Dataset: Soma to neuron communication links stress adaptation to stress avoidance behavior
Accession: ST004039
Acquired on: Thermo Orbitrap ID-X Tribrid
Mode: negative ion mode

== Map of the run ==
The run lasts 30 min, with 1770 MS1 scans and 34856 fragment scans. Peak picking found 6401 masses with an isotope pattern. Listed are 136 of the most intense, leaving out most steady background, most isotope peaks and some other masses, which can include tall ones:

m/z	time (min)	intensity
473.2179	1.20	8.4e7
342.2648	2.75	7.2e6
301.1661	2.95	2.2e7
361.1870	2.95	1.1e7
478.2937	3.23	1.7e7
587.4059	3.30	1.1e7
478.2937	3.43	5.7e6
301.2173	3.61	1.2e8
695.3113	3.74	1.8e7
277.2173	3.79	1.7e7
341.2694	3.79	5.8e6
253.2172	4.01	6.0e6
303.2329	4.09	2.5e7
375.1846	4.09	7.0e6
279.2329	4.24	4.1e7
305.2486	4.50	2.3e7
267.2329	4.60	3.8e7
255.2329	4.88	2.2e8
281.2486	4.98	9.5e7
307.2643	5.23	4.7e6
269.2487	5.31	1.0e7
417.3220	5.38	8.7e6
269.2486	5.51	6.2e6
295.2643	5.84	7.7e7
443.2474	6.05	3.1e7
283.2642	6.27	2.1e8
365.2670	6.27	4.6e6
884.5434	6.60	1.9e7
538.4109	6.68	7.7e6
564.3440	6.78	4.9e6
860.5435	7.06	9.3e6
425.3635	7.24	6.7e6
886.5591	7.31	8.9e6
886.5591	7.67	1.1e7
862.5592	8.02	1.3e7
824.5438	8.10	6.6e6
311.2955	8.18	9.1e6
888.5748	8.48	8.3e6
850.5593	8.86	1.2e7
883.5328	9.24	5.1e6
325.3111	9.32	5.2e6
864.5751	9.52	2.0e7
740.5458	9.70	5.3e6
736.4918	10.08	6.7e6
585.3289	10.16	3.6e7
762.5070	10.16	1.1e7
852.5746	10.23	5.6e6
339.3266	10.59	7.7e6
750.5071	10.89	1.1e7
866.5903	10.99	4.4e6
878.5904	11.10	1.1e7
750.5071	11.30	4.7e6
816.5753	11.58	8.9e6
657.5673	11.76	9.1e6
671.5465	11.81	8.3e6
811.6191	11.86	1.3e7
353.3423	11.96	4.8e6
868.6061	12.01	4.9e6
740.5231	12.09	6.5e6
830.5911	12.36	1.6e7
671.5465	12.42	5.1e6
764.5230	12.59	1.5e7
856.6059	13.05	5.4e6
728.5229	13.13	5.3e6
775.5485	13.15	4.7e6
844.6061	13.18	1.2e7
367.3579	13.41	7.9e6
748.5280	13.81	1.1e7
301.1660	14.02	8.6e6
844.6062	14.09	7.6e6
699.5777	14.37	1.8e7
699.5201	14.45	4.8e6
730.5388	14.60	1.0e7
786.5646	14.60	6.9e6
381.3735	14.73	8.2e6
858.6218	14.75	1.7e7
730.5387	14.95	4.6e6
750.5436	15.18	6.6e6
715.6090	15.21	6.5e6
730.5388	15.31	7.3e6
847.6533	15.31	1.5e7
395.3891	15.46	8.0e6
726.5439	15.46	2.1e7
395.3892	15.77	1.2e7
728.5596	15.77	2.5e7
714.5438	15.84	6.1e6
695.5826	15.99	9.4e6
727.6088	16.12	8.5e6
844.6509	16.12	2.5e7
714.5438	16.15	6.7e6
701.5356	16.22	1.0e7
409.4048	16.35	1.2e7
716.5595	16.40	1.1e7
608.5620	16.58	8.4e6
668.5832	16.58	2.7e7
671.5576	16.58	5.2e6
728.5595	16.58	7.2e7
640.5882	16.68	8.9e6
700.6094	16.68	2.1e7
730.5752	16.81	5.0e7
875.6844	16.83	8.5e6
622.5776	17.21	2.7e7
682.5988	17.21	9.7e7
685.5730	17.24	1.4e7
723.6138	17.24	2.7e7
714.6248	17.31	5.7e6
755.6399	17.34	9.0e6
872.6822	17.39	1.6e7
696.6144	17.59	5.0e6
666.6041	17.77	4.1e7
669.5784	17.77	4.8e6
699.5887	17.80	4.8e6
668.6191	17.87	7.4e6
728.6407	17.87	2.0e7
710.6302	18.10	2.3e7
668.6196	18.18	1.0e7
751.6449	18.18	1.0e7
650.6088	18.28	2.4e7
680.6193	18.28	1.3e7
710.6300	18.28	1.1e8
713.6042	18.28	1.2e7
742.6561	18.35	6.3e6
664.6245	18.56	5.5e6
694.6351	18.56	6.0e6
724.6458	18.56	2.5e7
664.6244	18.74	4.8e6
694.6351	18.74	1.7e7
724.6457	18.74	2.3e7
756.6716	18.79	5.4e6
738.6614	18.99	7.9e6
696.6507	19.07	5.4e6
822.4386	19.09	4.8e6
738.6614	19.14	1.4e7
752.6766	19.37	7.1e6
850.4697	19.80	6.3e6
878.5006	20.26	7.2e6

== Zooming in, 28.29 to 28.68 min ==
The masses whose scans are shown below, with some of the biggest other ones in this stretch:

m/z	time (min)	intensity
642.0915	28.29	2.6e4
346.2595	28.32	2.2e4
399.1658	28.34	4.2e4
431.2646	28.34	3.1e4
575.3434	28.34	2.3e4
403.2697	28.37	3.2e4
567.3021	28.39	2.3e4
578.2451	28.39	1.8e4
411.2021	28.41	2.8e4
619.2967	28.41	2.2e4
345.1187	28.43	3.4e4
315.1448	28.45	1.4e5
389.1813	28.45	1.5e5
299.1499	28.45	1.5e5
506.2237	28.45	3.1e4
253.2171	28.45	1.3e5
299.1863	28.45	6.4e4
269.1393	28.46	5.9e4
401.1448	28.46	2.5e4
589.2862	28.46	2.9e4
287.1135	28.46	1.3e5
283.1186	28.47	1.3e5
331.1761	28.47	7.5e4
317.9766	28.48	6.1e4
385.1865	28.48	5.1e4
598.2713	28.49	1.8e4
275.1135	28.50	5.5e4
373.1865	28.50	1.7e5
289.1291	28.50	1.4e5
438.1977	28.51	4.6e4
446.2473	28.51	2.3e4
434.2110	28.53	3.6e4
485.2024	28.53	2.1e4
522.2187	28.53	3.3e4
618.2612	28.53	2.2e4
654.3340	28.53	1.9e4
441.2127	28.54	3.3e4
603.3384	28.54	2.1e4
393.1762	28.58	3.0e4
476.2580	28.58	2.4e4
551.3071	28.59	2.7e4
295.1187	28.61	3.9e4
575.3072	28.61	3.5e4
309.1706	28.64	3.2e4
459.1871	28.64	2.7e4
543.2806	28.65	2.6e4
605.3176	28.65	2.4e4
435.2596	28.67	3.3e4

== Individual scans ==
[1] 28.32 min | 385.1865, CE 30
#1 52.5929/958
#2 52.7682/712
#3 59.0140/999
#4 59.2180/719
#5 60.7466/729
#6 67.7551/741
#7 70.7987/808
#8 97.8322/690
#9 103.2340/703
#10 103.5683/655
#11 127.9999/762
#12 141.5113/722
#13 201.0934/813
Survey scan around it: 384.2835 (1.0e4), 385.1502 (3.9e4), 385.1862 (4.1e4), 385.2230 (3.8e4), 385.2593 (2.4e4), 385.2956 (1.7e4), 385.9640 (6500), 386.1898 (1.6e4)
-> Best ion formula, uncertain: C19H29O8-. A better scan would help confirm this. Some main peaks are unassigned, so the spectrum may be mixed. The spectrum may be mixed.

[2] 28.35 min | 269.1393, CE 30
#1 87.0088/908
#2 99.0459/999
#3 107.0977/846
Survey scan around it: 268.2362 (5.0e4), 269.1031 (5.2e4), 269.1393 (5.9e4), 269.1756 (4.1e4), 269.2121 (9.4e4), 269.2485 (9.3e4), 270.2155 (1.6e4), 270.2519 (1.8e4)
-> Ion formula C14H21O5-; adduct and structure open.
Peak assignments: 87.0088 C3H3O3- loss of C11H18O2; 99.0459 C5H7O2- loss of C9H14O3

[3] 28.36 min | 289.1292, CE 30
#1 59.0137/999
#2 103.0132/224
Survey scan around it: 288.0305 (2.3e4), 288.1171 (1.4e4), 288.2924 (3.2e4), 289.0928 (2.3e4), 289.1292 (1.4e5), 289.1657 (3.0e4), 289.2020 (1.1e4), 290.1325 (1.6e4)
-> Ion formula C13H21O7-; adduct and structure open. A better scan would help confirm this.
Peak assignments: 59.0137 C2H3O2-

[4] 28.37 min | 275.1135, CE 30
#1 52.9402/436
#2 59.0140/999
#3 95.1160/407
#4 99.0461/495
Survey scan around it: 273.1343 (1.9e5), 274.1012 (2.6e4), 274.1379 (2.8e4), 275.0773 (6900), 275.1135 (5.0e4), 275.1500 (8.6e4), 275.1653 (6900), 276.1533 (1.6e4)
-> Ion formula C12H19O7-; adduct and structure open.
Peak assignments: 59.0140 C2H3O2-; 99.0461 C5H7O2- loss of C7H12O5

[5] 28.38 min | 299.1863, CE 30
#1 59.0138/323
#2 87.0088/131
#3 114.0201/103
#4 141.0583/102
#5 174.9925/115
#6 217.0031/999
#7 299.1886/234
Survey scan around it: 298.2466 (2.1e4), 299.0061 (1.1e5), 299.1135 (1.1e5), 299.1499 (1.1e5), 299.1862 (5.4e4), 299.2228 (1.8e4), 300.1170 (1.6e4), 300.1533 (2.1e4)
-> Best ion formula, uncertain: C16H27O5-. Another ion of the same compound would help confirm this. Some main peaks are unassigned, so the spectrum may be mixed. The spectrum may be mixed.

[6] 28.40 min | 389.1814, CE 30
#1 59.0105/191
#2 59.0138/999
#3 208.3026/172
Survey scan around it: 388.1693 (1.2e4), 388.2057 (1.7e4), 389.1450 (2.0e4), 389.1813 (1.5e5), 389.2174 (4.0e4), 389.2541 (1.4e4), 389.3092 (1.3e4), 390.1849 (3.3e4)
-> Best ion formula, uncertain: C18H29O9-.
Peak assignments: 59.0138 C2H3O2-

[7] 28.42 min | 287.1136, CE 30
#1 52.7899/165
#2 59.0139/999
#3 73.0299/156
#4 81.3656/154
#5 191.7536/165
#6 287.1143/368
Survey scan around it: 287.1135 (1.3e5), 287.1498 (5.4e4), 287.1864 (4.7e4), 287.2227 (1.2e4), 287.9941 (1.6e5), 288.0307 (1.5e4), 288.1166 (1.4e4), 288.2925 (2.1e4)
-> Best ion formula, uncertain: C13H19O7-.
Peak assignments: 59.0139 C2H3O2-; 73.0299 C3H5O2-; 287.1143 precursor

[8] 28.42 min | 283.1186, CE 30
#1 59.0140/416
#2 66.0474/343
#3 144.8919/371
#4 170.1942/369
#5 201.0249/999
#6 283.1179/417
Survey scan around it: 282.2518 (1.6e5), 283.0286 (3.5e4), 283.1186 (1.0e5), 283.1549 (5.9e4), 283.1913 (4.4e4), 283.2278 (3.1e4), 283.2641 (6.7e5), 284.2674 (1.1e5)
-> Best ion formula, uncertain: C14H19O6-. A better scan would help confirm this. The spectrum may be mixed.

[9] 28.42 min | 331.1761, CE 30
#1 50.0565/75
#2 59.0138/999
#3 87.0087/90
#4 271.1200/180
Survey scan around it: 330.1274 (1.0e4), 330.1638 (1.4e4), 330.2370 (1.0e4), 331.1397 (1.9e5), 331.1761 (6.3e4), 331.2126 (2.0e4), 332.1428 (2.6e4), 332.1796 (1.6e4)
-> Ion formula C16H27O7-; adduct and structure open.
Peak assignments: 59.0138 C2H3O2-; 87.0087 C3H3O3-

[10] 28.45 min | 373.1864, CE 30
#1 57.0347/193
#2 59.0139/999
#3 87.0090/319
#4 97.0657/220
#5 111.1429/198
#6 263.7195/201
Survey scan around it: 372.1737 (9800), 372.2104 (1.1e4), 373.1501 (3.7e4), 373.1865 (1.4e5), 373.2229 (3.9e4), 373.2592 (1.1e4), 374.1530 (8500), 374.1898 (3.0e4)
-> Ion formula C18H29O8-; adduct and structure open.
Peak assignments: 57.0347 C3H5O-; 59.0139 C2H3O2-; 87.0090 C3H3O3-; 97.0657 C6H9O-

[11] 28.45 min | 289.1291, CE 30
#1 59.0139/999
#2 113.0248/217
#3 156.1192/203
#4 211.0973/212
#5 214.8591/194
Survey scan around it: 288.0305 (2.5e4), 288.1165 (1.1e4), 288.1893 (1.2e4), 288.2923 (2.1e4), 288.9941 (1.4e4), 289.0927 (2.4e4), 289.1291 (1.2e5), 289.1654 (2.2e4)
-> Best ion formula, uncertain: C13H21O7-.
Peak assignments: 59.0139 C2H3O2-; 113.0248 C5H5O3- loss of C8H16O4; 211.0973 C11H15O4- loss of C2H6O3

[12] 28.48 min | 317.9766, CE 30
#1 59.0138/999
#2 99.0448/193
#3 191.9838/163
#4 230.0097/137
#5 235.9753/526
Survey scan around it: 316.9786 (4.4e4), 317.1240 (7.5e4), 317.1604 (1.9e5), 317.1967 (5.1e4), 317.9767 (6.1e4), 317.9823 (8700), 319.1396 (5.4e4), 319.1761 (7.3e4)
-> Probably not a sample metabolite as such: salt cluster ion, C6H11NO8PNaK-. A better scan would help confirm this. The spectrum may be mixed.

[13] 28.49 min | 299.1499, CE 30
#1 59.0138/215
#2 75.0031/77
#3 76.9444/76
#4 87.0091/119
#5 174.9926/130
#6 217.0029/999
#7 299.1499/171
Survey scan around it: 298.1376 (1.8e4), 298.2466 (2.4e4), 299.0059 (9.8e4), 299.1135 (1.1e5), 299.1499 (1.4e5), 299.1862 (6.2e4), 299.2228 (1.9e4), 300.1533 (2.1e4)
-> Best ion formula, uncertain: C15H23O6-. Another ion of the same compound would help confirm this. Some main peaks are unassigned, so the spectrum may be mixed. The spectrum may be mixed.

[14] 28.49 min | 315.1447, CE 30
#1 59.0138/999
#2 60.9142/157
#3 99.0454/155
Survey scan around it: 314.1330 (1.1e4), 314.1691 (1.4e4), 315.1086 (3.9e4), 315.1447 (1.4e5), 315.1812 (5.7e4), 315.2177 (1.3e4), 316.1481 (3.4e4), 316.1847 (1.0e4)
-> Best ion formula, uncertain: C15H23O7-.
Peak assignments: 59.0138 C2H3O2-; 99.0454 C5H7O2-

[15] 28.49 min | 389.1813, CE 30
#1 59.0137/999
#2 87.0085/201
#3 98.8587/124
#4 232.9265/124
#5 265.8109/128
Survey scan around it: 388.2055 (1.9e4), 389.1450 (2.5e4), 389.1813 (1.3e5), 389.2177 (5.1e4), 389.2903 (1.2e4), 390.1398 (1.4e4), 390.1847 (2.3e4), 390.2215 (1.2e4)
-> Ion formula C18H29O9-; adduct and structure open.
Peak assignments: 59.0137 C2H3O2-; 87.0085 C3H3O3-

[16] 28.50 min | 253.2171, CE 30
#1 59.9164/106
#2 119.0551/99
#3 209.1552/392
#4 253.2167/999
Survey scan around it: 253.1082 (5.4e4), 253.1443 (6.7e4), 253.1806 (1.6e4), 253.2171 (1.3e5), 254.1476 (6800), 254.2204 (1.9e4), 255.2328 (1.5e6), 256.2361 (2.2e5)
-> Ion formula C16H29O2-; adduct and structure open.
Peak assignments: 209.1552 C13H21O2- loss of C3H8; 253.2167 precursor

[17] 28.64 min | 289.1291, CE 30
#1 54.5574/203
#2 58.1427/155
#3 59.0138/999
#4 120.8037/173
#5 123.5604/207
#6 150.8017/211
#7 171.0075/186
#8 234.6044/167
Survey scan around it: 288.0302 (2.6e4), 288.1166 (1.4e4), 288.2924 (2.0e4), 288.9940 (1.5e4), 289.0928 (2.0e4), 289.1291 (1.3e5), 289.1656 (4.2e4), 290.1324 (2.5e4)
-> Ion formula C13H21O7-; adduct and structure open. A better scan would help confirm this. Some main peaks are unassigned, so the spectrum may be mixed.

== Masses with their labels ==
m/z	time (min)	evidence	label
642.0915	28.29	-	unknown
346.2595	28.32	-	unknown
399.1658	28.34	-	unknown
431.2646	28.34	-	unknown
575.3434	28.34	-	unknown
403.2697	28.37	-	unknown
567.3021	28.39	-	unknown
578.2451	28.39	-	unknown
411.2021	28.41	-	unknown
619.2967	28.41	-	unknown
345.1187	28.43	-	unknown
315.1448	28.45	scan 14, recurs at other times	tentatively C15H23O7- (perhaps background, or a peak's tail)
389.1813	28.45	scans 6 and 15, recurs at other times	tentatively C18H29O9- (perhaps background, or a peak's tail)
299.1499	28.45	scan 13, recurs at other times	tentatively C15H23O6- (the spectrum may be mixed) (perhaps background, or a peak's tail)
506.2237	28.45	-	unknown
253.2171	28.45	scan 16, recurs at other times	C16H29O2- (perhaps background, or a peak's tail)
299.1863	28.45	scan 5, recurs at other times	tentatively C16H27O5- (the spectrum may be mixed) (perhaps background, or a peak's tail)
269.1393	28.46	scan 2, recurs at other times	C14H21O5- (perhaps background, or a peak's tail)
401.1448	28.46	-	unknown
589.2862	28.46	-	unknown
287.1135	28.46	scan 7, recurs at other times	tentatively C13H19O7- (perhaps background, or a peak's tail)
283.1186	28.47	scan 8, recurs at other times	tentatively C14H19O6- (the spectrum may be mixed) (perhaps background, or a peak's tail)
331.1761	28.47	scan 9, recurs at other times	C16H27O7- (perhaps background, or a peak's tail)
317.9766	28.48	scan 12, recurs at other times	probably a salt cluster ion (perhaps background, or a peak's tail)
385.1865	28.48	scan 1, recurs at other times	tentatively C19H29O8- (the spectrum may be mixed) (perhaps background, or a peak's tail)
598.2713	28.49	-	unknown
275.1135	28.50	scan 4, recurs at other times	C12H19O7- (perhaps background, or a peak's tail)
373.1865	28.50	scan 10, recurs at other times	C18H29O8- (perhaps background, or a peak's tail)
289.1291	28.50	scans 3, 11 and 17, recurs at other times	probably C13H21O7- (perhaps background, or a peak's tail)
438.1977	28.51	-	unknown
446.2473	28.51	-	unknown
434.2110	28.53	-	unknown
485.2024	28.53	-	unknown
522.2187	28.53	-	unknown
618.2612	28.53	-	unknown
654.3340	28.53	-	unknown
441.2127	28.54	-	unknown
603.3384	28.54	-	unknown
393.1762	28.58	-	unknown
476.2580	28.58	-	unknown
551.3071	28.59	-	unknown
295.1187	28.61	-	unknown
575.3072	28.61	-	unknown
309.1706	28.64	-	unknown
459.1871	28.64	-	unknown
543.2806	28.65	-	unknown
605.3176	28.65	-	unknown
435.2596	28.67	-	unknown